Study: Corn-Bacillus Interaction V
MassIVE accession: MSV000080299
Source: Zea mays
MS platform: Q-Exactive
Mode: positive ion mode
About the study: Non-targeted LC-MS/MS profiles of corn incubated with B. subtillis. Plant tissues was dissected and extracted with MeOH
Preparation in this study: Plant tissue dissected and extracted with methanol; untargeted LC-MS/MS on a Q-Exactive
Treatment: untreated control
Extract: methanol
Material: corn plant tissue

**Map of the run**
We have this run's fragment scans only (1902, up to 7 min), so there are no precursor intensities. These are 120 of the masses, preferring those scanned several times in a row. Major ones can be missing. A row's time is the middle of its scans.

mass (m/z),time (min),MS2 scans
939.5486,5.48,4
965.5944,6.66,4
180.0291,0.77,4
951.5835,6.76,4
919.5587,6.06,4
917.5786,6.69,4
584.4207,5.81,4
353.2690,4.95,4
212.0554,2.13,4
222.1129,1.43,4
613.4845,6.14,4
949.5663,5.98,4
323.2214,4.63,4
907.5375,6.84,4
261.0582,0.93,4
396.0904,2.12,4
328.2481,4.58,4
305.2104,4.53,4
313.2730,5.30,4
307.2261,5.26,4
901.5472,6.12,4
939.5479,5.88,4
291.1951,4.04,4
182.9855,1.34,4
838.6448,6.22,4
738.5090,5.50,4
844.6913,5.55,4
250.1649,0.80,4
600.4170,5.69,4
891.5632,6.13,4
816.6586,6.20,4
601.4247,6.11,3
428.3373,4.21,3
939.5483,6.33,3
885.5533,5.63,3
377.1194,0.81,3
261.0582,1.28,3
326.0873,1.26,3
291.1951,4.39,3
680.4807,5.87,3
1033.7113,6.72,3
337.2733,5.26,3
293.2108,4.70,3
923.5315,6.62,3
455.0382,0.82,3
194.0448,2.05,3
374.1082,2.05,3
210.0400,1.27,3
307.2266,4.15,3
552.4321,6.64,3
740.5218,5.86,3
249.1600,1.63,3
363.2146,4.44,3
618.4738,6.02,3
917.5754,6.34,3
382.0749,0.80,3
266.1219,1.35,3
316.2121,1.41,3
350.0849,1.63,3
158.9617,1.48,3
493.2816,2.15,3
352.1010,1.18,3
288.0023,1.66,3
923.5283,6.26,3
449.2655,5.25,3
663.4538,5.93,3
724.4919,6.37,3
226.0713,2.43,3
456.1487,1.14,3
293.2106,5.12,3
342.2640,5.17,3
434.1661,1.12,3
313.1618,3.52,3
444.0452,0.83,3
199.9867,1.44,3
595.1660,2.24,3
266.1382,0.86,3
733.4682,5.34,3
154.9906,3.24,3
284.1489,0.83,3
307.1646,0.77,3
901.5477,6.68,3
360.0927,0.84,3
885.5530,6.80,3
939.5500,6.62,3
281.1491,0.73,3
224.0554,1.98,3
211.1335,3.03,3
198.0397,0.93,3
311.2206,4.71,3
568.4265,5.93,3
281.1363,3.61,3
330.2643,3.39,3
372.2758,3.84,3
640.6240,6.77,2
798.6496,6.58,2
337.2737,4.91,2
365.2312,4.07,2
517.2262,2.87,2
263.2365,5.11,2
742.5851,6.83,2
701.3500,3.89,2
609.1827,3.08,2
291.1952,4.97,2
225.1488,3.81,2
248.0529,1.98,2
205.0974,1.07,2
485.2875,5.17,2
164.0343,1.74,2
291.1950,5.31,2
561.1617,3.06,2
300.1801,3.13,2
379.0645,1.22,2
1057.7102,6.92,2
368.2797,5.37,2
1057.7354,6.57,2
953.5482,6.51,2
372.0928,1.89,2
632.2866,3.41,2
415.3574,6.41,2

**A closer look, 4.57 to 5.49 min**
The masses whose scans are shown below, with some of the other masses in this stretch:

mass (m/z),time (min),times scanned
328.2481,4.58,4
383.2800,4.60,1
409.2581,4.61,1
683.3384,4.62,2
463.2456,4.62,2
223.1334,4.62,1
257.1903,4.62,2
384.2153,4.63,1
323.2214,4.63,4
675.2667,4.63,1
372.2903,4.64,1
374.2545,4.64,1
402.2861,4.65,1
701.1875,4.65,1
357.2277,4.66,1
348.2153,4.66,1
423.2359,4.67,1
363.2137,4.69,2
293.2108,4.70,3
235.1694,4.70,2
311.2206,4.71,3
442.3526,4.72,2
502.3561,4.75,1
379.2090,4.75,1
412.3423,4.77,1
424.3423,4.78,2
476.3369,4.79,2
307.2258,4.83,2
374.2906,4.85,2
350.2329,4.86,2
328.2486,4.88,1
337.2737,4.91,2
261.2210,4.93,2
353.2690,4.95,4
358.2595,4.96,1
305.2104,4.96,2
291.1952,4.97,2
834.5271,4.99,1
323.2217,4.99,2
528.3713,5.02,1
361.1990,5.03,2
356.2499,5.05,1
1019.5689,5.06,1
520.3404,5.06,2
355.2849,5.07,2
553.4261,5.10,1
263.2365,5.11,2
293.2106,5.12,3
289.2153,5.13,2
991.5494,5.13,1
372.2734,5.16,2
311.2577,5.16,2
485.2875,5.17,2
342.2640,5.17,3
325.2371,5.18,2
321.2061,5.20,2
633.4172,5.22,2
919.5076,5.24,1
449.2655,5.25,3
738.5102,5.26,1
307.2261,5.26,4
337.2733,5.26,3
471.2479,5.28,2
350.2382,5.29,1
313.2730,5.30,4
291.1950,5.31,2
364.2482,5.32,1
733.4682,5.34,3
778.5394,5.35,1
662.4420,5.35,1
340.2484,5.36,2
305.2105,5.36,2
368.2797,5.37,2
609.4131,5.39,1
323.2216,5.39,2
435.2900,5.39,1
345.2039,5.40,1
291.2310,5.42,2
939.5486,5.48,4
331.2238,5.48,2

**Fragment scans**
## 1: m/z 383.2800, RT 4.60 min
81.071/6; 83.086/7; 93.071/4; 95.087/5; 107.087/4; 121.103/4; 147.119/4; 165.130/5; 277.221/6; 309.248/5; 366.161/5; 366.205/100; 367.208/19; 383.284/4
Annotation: The ion is C22H39O5+. This scan alone may not settle the call. Some main peaks are unassigned, so the spectrum may be mixed.

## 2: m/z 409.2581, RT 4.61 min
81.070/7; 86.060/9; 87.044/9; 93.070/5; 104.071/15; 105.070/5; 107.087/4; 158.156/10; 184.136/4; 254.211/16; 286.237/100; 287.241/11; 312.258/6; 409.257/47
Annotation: Ion formula probably C23H37O6+. This scan alone may not settle the call.

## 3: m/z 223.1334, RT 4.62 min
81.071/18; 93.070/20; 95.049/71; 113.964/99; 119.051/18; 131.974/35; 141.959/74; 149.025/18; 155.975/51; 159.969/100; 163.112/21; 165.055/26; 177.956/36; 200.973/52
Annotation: The ion is C13H19O3+. May be an in-source fragment. Some main peaks are unassigned, so the spectrum may be mixed.

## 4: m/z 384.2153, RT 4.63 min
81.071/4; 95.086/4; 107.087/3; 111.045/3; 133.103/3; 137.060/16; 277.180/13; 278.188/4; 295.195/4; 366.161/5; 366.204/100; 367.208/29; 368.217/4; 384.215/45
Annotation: Likely formula C21H31NO4 ([M+Na]+, ion C21H31NNaO4+). This scan alone may not settle the call. Confidence 0.73.
Peak formulas, by exact mass:
- 95.086: C7H11+
- 137.060: C8H9O2+
- 277.180: C17H25O3+
- 366.204: C21H29NNaO3+ loss of H2O
- 384.215: C21H31NNaO4+ precursor

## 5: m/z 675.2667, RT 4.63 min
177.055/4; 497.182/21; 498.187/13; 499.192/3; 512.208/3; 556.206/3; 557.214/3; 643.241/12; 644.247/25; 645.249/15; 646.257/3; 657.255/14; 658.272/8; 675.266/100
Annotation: Precursor loses H2O to 657.255, CH4O to 643.241. Formula candidates: C32H40FN4O11+ 0.51; C38H40N2NaO8+ 0.41. Top candidate: [M+H]+ of C32H39FN4O11. If C32H40FN4O11+: peaks explained: 657.255 C32H38FN4O10+, 643.241 C31H36FN4O10+. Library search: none.

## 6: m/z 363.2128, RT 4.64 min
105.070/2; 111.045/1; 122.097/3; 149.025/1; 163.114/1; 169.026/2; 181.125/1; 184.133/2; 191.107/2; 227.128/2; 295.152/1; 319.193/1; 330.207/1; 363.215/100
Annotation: Ion formula probably C19H32NaO5+. This scan alone may not settle the call.

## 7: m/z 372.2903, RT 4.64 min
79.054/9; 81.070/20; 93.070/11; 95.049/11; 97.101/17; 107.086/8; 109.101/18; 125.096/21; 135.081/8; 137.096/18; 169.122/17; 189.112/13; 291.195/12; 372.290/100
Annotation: Formula candidates: C24H38NO2+ 0.69. If C24H38NO2+: assigned product ions: 169.122 C10H17O2+, 137.096 C9H13O+, 135.081 C9H11O+, 125.096 C8H13O+, 109.101 C8H13+, 107.086 C8H11+, 97.101 C7H13+, 95.049 C6H7O+, 93.070 C7H9+, 81.070 C6H9+, 79.054 C6H7+. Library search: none.

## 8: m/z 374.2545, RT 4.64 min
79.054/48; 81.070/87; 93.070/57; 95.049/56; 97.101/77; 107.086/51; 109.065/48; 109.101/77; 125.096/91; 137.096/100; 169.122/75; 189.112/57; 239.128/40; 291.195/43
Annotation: Ion formula probably C19H36NO6+. Confidence 0.51.
Chance of each structure for C19H32O6 [M+NH4]+:
- 20% CCC=CCC1C=CC(C(CCCCCCCC(=O)OC)OO)OO1
- 4% CCC=CCC(OO)C1CC(C=CCCCCCCC(=O)OC)OO1
- 3% methyl 9-hydroperoxy-10,12-epidioxy-13,15-octadecadienoate, CCC=CC=CC1CC(C(CCCCCCCC(=O)OC)OO)OO1
- 73% something else
Peak formulas, by exact mass:
- 79.054: C6H7+
- 81.070: C6H9+
- 93.070: C7H9+
- 95.049: C6H7O+
- 97.101: C7H13+
- 107.086: C8H11+
- 109.065: C7H9O+
- 109.101: C8H13+
- 125.096: C8H13O+
- 137.096: C9H13O+
- 169.122: C10H17O2+
- 189.112: C9H17O4+
- 291.195: C18H27O3+

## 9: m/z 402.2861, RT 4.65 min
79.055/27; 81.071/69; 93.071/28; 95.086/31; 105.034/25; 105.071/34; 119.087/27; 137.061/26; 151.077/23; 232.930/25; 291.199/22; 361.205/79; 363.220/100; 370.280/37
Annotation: Fragments with one fitting formula: 105.071 C8H9+, 95.086 C7H11+, 93.071 C7H9+, 81.071 C6H9+, 79.055 C6H7+. No confident formula. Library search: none.

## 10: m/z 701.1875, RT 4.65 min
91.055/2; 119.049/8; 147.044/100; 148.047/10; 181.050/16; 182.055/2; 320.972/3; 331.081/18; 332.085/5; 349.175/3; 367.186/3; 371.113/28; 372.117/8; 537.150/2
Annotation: C27H31F2N6O14+ fits the precursor's mass; [M+H]+ of C27H30F2N6O14. Structure not assigned.
Peak formulas, by exact mass:
- 119.049: C8H7O+
- 147.044: C9H7O2+
- 181.050: C9H9O4+

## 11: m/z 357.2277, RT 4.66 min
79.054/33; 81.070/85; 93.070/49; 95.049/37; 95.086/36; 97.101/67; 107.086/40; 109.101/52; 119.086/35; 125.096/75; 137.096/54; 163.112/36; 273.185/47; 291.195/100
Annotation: Likely formula C19H32O6 ([M+H]+, ion C19H33O6+). Confidence 0.78.
Peak formulas, by exact mass:
- 79.054: C6H7+
- 81.070: C6H9+
- 93.070: C7H9+
- 95.049: C6H7O+
- 95.086: C7H11+
- 97.101: C7H13+
- 107.086: C8H11+
- 109.101: C8H13+
- 119.086: C9H11+
- 125.096: C8H13O+
- 137.096: C9H13O+
- 163.112: C11H15O+
- 273.185: C18H25O2+
- 291.195: C18H27O3+

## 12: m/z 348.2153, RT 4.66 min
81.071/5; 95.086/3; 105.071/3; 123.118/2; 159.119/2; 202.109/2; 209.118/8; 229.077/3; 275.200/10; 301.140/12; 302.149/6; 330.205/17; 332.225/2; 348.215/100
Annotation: Ion formula probably C18H31NNaO4+. This scan alone may not settle the call. Confidence 0.78.
Peak formulas, by exact mass:
- 81.071: C6H9+
- 95.086: C7H11+
- 105.071: C8H9+
- 123.118: C9H15+
- 209.118: C12H17O3+
- 330.205: C18H29NNaO3+ loss of H2O
- 348.215: C18H31NNaO4+ precursor

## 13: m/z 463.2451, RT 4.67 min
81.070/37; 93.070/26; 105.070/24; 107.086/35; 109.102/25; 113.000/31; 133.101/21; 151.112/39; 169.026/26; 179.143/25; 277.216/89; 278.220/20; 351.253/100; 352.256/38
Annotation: Fragments with one fitting formula: 151.112 C10H15O+, 133.101 C10H13+, 107.086 C8H11+, 105.070 C8H9+, 93.070 C7H9+, 81.070 C6H9+. No confident formula. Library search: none.

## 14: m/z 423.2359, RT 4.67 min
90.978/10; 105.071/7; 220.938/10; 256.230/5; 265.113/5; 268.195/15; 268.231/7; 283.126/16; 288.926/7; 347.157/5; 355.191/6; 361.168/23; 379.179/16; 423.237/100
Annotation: No confident formula. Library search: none.

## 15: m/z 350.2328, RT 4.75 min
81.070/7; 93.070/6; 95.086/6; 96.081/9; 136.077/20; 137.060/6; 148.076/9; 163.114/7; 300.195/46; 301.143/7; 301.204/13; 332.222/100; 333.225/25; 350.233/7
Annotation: The ion is C20H32NO4+. Confidence 1.00.
Peak formulas, by exact mass:
- 81.070: C6H9+
- 93.070: C7H9+
- 95.086: C7H11+
- 96.081: C6H10N+
- 137.060: C8H9O2+
- 148.076: C9H10NO+
- 300.195: C19H26NO2+
- 301.204: C19H27NO2+•
- 332.222: C20H30NO3+ loss of H2O
- 350.233: C20H32NO4+ precursor

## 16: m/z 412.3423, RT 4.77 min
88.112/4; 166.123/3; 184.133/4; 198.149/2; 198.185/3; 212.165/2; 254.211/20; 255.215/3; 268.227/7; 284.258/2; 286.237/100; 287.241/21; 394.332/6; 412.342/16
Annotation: Ion formula probably C24H46NO4+. Confidence 0.83.
Peak formulas, by exact mass:
- 184.133: C10H18NO2+
- 254.211: C15H28NO2+
- 268.227: C16H30NO2+
- 286.237: C16H32NO3+
- 394.332: C24H44NO3+ loss of H2O
- 412.342: C24H46NO4+ precursor

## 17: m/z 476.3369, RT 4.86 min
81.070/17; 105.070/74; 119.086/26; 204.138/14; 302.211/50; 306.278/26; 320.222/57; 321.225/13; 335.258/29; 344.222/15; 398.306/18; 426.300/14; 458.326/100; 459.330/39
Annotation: The ion is C28H46NO5+. Confidence 0.95.
Peak formulas, by exact mass:
- 81.070: C6H9+
- 105.070: C8H9+
- 119.086: C9H11+
- 204.138: C13H18NO+
- 302.211: C19H28NO2+
- 306.278: C20H36NO+
- 320.222: C19H30NO3+
- 335.258: C21H35O3+
- 344.222: C21H30NO3+
- 398.306: C26H40NO2+ loss of C2H6O3
- 426.300: C27H40NO3+
- 458.326: C28H44NO4+ loss of H2O

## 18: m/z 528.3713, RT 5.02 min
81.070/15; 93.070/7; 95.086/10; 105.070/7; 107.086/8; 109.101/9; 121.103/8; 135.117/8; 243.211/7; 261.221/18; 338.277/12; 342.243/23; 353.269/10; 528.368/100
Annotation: Fragments with one fitting formula: 135.117 C10H15+, 109.101 C8H13+, 107.086 C8H11+, 105.070 C8H9+, 95.086 C7H11+, 93.070 C7H9+, 81.070 C6H9+. No confident formula. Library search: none.

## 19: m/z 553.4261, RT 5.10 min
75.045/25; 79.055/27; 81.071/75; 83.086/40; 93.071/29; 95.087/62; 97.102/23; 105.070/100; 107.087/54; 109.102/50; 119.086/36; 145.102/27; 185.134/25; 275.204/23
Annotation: Ion formula probably C36H57O4+. Confidence 0.83.
Peak formulas, by exact mass:
- 75.045: C3H7O2+
- 79.055: C6H7+
- 81.071: C6H9+
- 83.086: C6H11+
- 93.071: C7H9+
- 95.087: C7H11+
- 97.102: C7H13+
- 105.070: C8H9+
- 109.102: C8H13+
- 119.086: C9H11+

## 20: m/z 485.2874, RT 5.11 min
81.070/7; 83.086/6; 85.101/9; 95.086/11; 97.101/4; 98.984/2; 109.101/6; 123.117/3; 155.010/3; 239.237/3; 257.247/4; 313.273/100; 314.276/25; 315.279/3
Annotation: Tentative: LPG 16:0 (C22H45O9P, [M+H]+). Branching and the place of the chain on the backbone are not determined.
Peak formulas, by exact mass:
- 109.101: C8H13+
- 155.010: C3H8O5P+
- 239.237: C16H31O+
- 257.247: C16H33O2+
- 313.273: C19H37O3+

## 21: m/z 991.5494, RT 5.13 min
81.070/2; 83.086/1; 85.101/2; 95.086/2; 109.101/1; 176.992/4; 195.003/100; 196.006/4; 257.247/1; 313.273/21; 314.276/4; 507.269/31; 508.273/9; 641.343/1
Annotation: Elutes with scan 20, and together they fit one molecule, C22H45O9P, as [M+H]+ there and [2M+Na]+ here. So this ion is probably C44H90NaO18P2+.
Peak formulas, by exact mass:
- 195.003: C3H9NaO6P+
- 313.273: C19H37O3+

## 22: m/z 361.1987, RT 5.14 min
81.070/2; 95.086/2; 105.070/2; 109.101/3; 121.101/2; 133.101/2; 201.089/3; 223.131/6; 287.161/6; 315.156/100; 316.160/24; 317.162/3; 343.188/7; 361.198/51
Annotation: Likely formula C19H30O5 ([M+Na]+, ion C19H30NaO5+). Confidence 0.96.
Peak formulas, by exact mass:
- 223.131: C11H20NaO3+
- 287.161: C16H24NaO3+ loss of C3H6O2
- 315.156: C17H24NaO4+ loss of C2H6O
- 343.188: C19H28NaO4+ loss of H2O
- 361.198: C19H30NaO5+ precursor

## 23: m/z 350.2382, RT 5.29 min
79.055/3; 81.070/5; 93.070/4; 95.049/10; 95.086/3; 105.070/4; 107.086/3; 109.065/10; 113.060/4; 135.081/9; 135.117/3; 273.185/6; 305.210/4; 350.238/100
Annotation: Fragments with one fitting formula: 135.117 C10H15+, 107.086 C8H11+, 105.070 C8H9+, 95.086 C7H11+, 93.070 C7H9+, 81.070 C6H9+, 79.055 C6H7+. No confident formula. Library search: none.

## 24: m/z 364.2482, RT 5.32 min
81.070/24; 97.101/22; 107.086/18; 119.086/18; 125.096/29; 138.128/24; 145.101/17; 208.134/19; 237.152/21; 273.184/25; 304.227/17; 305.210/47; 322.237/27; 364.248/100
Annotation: The ion is C21H34NO4+. Confidence 0.96.
Peak formulas, by exact mass:
- 81.070: C6H9+
- 97.101: C7H13+
- 107.086: C8H11+
- 119.086: C9H11+
- 125.096: C8H13O+
- 138.128: C9H16N+
- 145.101: C11H13+
- 208.134: C12H18NO2+
- 273.184: C18H25O2+ loss of C3H9NO2
- 304.227: C19H30NO2+ loss of C2H4O2
- 305.210: C19H29O3+ loss of C2H5NO
- 322.237: C19H32NO3+ loss of C2H2O
- 364.248: C21H34NO4+ precursor

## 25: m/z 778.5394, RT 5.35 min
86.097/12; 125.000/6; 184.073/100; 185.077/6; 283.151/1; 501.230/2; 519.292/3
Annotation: Level 3: PC 36:6 | C44H76NO8P | [M+H]+.
Peak formulas, by exact mass:
- 86.097: C5H12N+
- 125.000: C2H6O4P+
- 184.073: C5H15NO4P+

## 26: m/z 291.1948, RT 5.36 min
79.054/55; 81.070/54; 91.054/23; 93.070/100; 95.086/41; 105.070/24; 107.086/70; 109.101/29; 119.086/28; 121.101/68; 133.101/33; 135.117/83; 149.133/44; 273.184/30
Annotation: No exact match. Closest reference: FA 18:3;O ([M+H-H2O]+ 277.2162), shifted by +13.9793 (+O -H2). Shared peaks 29, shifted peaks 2. Ion formula C18H27O3+. Most simply CH2 oxidized to a carbonyl, position undetermined. The link is tentative.
Peak formulas, by exact mass:
- 79.054: C6H7+
- 81.070: C6H9+
- 91.054: C7H7+
- 93.070: C7H9+
- 95.086: C7H11+
- 105.070: C8H9+
- 107.086: C8H11+
- 109.101: C8H13+
- 119.086: C9H11+
- 133.101: C10H13+
- 135.117: C10H15+
- 149.133: C11H17+
- 273.184: C18H25O2+ loss of H2O

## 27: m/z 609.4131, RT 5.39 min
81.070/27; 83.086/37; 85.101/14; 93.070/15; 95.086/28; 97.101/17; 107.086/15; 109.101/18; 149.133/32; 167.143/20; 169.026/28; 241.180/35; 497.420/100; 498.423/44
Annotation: Likely formula C31H61O9P ([M+H]+, ion C31H62O9P+). Confidence 0.90. Likely class: Glycerophospholipids.
Chance of each structure for C31H61O9P [M+H]+:
- 16% CCCCCCCCCCCCCCCC(=O)OCC(COP(=O)(O)OC)OC(=O)CCCCCCCCCCO (in silico)
- 3% CCCCCCCCCCCCCCCC(=O)OC(COC(=O)CCCCCCCCCCO)COP(=O)(O)OC (in silico)
- 81% something else
Peak formulas, by exact mass:
- 81.070: C6H9+
- 83.086: C6H11+
- 85.101: C6H13+
- 93.070: C7H9+
- 95.086: C7H11+
- 97.101: C7H13+
- 107.086: C8H11+
- 109.101: C8H13+
- 149.133: C11H17+
- 167.143: C11H19O+
- 169.026: C4H10O5P+
- 241.180: C14H25O3+
- 497.420: C30H57O5+

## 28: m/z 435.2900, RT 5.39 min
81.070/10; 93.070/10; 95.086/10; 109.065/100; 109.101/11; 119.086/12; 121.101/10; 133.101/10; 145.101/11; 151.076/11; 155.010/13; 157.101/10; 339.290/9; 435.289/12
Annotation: The ion is C29H39O3+. Confidence 0.98.
Peak formulas, by exact mass:
- 81.070: C6H9+
- 93.070: C7H9+
- 95.086: C7H11+
- 109.065: C7H9O+
- 109.101: C8H13+
- 119.086: C9H11+
- 133.101: C10H13+
- 145.101: C11H13+
- 151.076: C9H11O2+
- 157.101: C12H13+
- 435.289: C29H39O3+ precursor

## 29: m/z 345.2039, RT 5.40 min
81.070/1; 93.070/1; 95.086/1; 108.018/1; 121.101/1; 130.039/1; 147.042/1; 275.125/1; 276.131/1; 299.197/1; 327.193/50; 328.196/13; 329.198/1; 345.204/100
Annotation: Likely formula C19H30O4 ([M+Na]+, ion C19H30NaO4+). Confidence 0.97.
Peak formulas, by exact mass:
- 327.193: C19H28NaO3+ loss of H2O
- 345.204: C19H30NaO4+ precursor

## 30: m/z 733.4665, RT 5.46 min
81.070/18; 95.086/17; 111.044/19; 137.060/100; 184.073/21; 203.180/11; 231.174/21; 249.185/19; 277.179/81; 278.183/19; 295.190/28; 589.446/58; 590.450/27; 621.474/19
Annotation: Fragments with one fitting formula: 95.086 C7H11+, 81.070 C6H9+. No confident formula. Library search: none.

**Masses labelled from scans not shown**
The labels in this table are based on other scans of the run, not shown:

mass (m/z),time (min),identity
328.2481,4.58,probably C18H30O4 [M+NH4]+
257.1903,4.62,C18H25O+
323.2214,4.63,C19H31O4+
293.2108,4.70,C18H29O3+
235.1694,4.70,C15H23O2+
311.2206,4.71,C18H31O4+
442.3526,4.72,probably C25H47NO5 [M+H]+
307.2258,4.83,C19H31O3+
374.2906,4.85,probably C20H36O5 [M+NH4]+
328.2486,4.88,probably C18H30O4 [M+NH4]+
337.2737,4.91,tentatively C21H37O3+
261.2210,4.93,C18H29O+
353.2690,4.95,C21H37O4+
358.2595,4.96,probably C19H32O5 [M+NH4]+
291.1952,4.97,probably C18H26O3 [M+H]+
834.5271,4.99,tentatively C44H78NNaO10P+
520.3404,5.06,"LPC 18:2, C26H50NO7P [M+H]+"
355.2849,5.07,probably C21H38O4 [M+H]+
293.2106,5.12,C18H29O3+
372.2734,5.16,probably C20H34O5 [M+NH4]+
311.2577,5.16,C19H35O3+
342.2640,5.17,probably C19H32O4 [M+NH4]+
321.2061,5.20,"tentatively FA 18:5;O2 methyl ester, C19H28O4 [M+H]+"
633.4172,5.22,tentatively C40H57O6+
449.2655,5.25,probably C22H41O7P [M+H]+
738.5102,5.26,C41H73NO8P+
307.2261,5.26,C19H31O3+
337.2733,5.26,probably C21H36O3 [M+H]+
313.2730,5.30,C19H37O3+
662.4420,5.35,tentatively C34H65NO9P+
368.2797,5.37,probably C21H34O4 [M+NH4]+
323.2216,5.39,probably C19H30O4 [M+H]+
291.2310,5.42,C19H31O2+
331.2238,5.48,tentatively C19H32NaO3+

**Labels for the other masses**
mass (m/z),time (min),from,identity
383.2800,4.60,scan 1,probably C22H39O5+ (the spectrum may be mixed)
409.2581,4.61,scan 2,tentatively C23H37O6+
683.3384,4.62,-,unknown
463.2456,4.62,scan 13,unknown
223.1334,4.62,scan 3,probably C13H19O3+ (the spectrum may be mixed)
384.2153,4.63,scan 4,probably C21H31NO4 [M+Na]+
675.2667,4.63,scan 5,unknown
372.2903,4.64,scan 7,unknown
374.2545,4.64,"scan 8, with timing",probably [M+NH4]+ of the molecule that gives 357.2277 (C19H32O6)
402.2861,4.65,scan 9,unknown
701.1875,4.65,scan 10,probably C27H30F2N6O14 [M+H]+
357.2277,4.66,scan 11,probably C19H32O6 [M+H]+
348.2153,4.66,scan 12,tentatively C18H31NNaO4+
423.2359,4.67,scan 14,unknown
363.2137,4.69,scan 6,tentatively C19H32NaO5+
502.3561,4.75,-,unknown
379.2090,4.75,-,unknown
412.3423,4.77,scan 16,tentatively C24H46NO4+
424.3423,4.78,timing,probably [M+H-H2O]+ of the molecule that gives 442.3526 (C25H47NO5)
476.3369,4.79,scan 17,C28H46NO5+
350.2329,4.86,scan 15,C20H32NO4+
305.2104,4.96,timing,probably [M+H-2H2O]+ of the molecule that gives 358.2595 (C19H32O5)
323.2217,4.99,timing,probably [M+H-H2O]+ of the molecule that gives 358.2595 (C19H32O5)
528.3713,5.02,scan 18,unknown
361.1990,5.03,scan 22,probably C19H30O5 [M+Na]+
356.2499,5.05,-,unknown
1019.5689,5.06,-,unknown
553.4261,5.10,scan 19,tentatively C36H57O4+
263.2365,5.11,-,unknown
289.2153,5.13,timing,probably [M+H-2H2O]+ of the molecule that gives 342.2640 (C19H32O4)
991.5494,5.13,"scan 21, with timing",probably [2M+Na]+ of the molecule that gives 485.2875 (tentatively LPG 16:0 or an isomer)
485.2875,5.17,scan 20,"tentatively LPG 16:0 or an isomer, C22H45O9P [M+H]+"
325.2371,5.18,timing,probably [M+H]+ of the molecule that gives 342.2640 (C19H32O4)
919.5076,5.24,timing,probably [2M+Na]+ of the molecule that gives 449.2655 (C22H41O7P)
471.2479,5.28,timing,probably [M+Na]+ of the molecule that gives 449.2655 (C22H41O7P)
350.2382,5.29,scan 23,unknown
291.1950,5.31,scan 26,C18H27O3+
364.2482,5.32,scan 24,C21H34NO4+
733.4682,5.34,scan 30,unknown
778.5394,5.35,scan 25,"PC 36:6, C44H76NO8P [M+H]+"
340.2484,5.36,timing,probably [M+NH4]+ of the molecule that gives 323.2216 (C19H30O4)
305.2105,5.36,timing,probably [M+H-H2O]+ of the molecule that gives 323.2216 (C19H30O4)
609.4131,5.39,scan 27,probably C31H61O9P [M+H]+
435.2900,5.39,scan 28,C29H39O3+
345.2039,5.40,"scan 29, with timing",probably [M+Na]+ of the molecule that gives 323.2216 (C19H30O4)
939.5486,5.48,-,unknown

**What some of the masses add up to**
- At 4.66 min, 2 masses probably come from one molecule, C19H32O6: 357.2277 [M+H]+ and 374.2545 [M+NH4]+.
- At 4.72 min, 2 masses probably come from one molecule, C25H47NO5: 442.3526 [M+H]+ and 424.3423 [M+H-H2O]+.
- At 4.96 min, 3 masses probably come from one molecule, C19H32O5: 358.2595 [M+NH4]+, 323.2217 [M+H-H2O]+ and 305.2104 [M+H-2H2O]+.
- At 5.17 min, 2 masses probably come from one molecule, tentatively LPG 16:0 or an isomer (C22H45O9P): 485.2875 [M+H]+ and 991.5494 [2M+Na]+.
- At 5.17 min, 3 masses probably come from one molecule, C19H32O4: 342.2640 [M+NH4]+, 325.2371 [M+H]+ and 289.2153 [M+H-2H2O]+.
- At 5.25 min, 3 masses probably come from one molecule, C22H41O7P: 449.2655 [M+H]+, 471.2479 [M+Na]+ and 919.5076 [2M+Na]+.
- At 5.39 min, 4 masses probably come from one molecule, C19H30O4: 323.2216 [M+H]+, 345.2039 [M+Na]+, 340.2484 [M+NH4]+ and 305.2105 [M+H-H2O]+.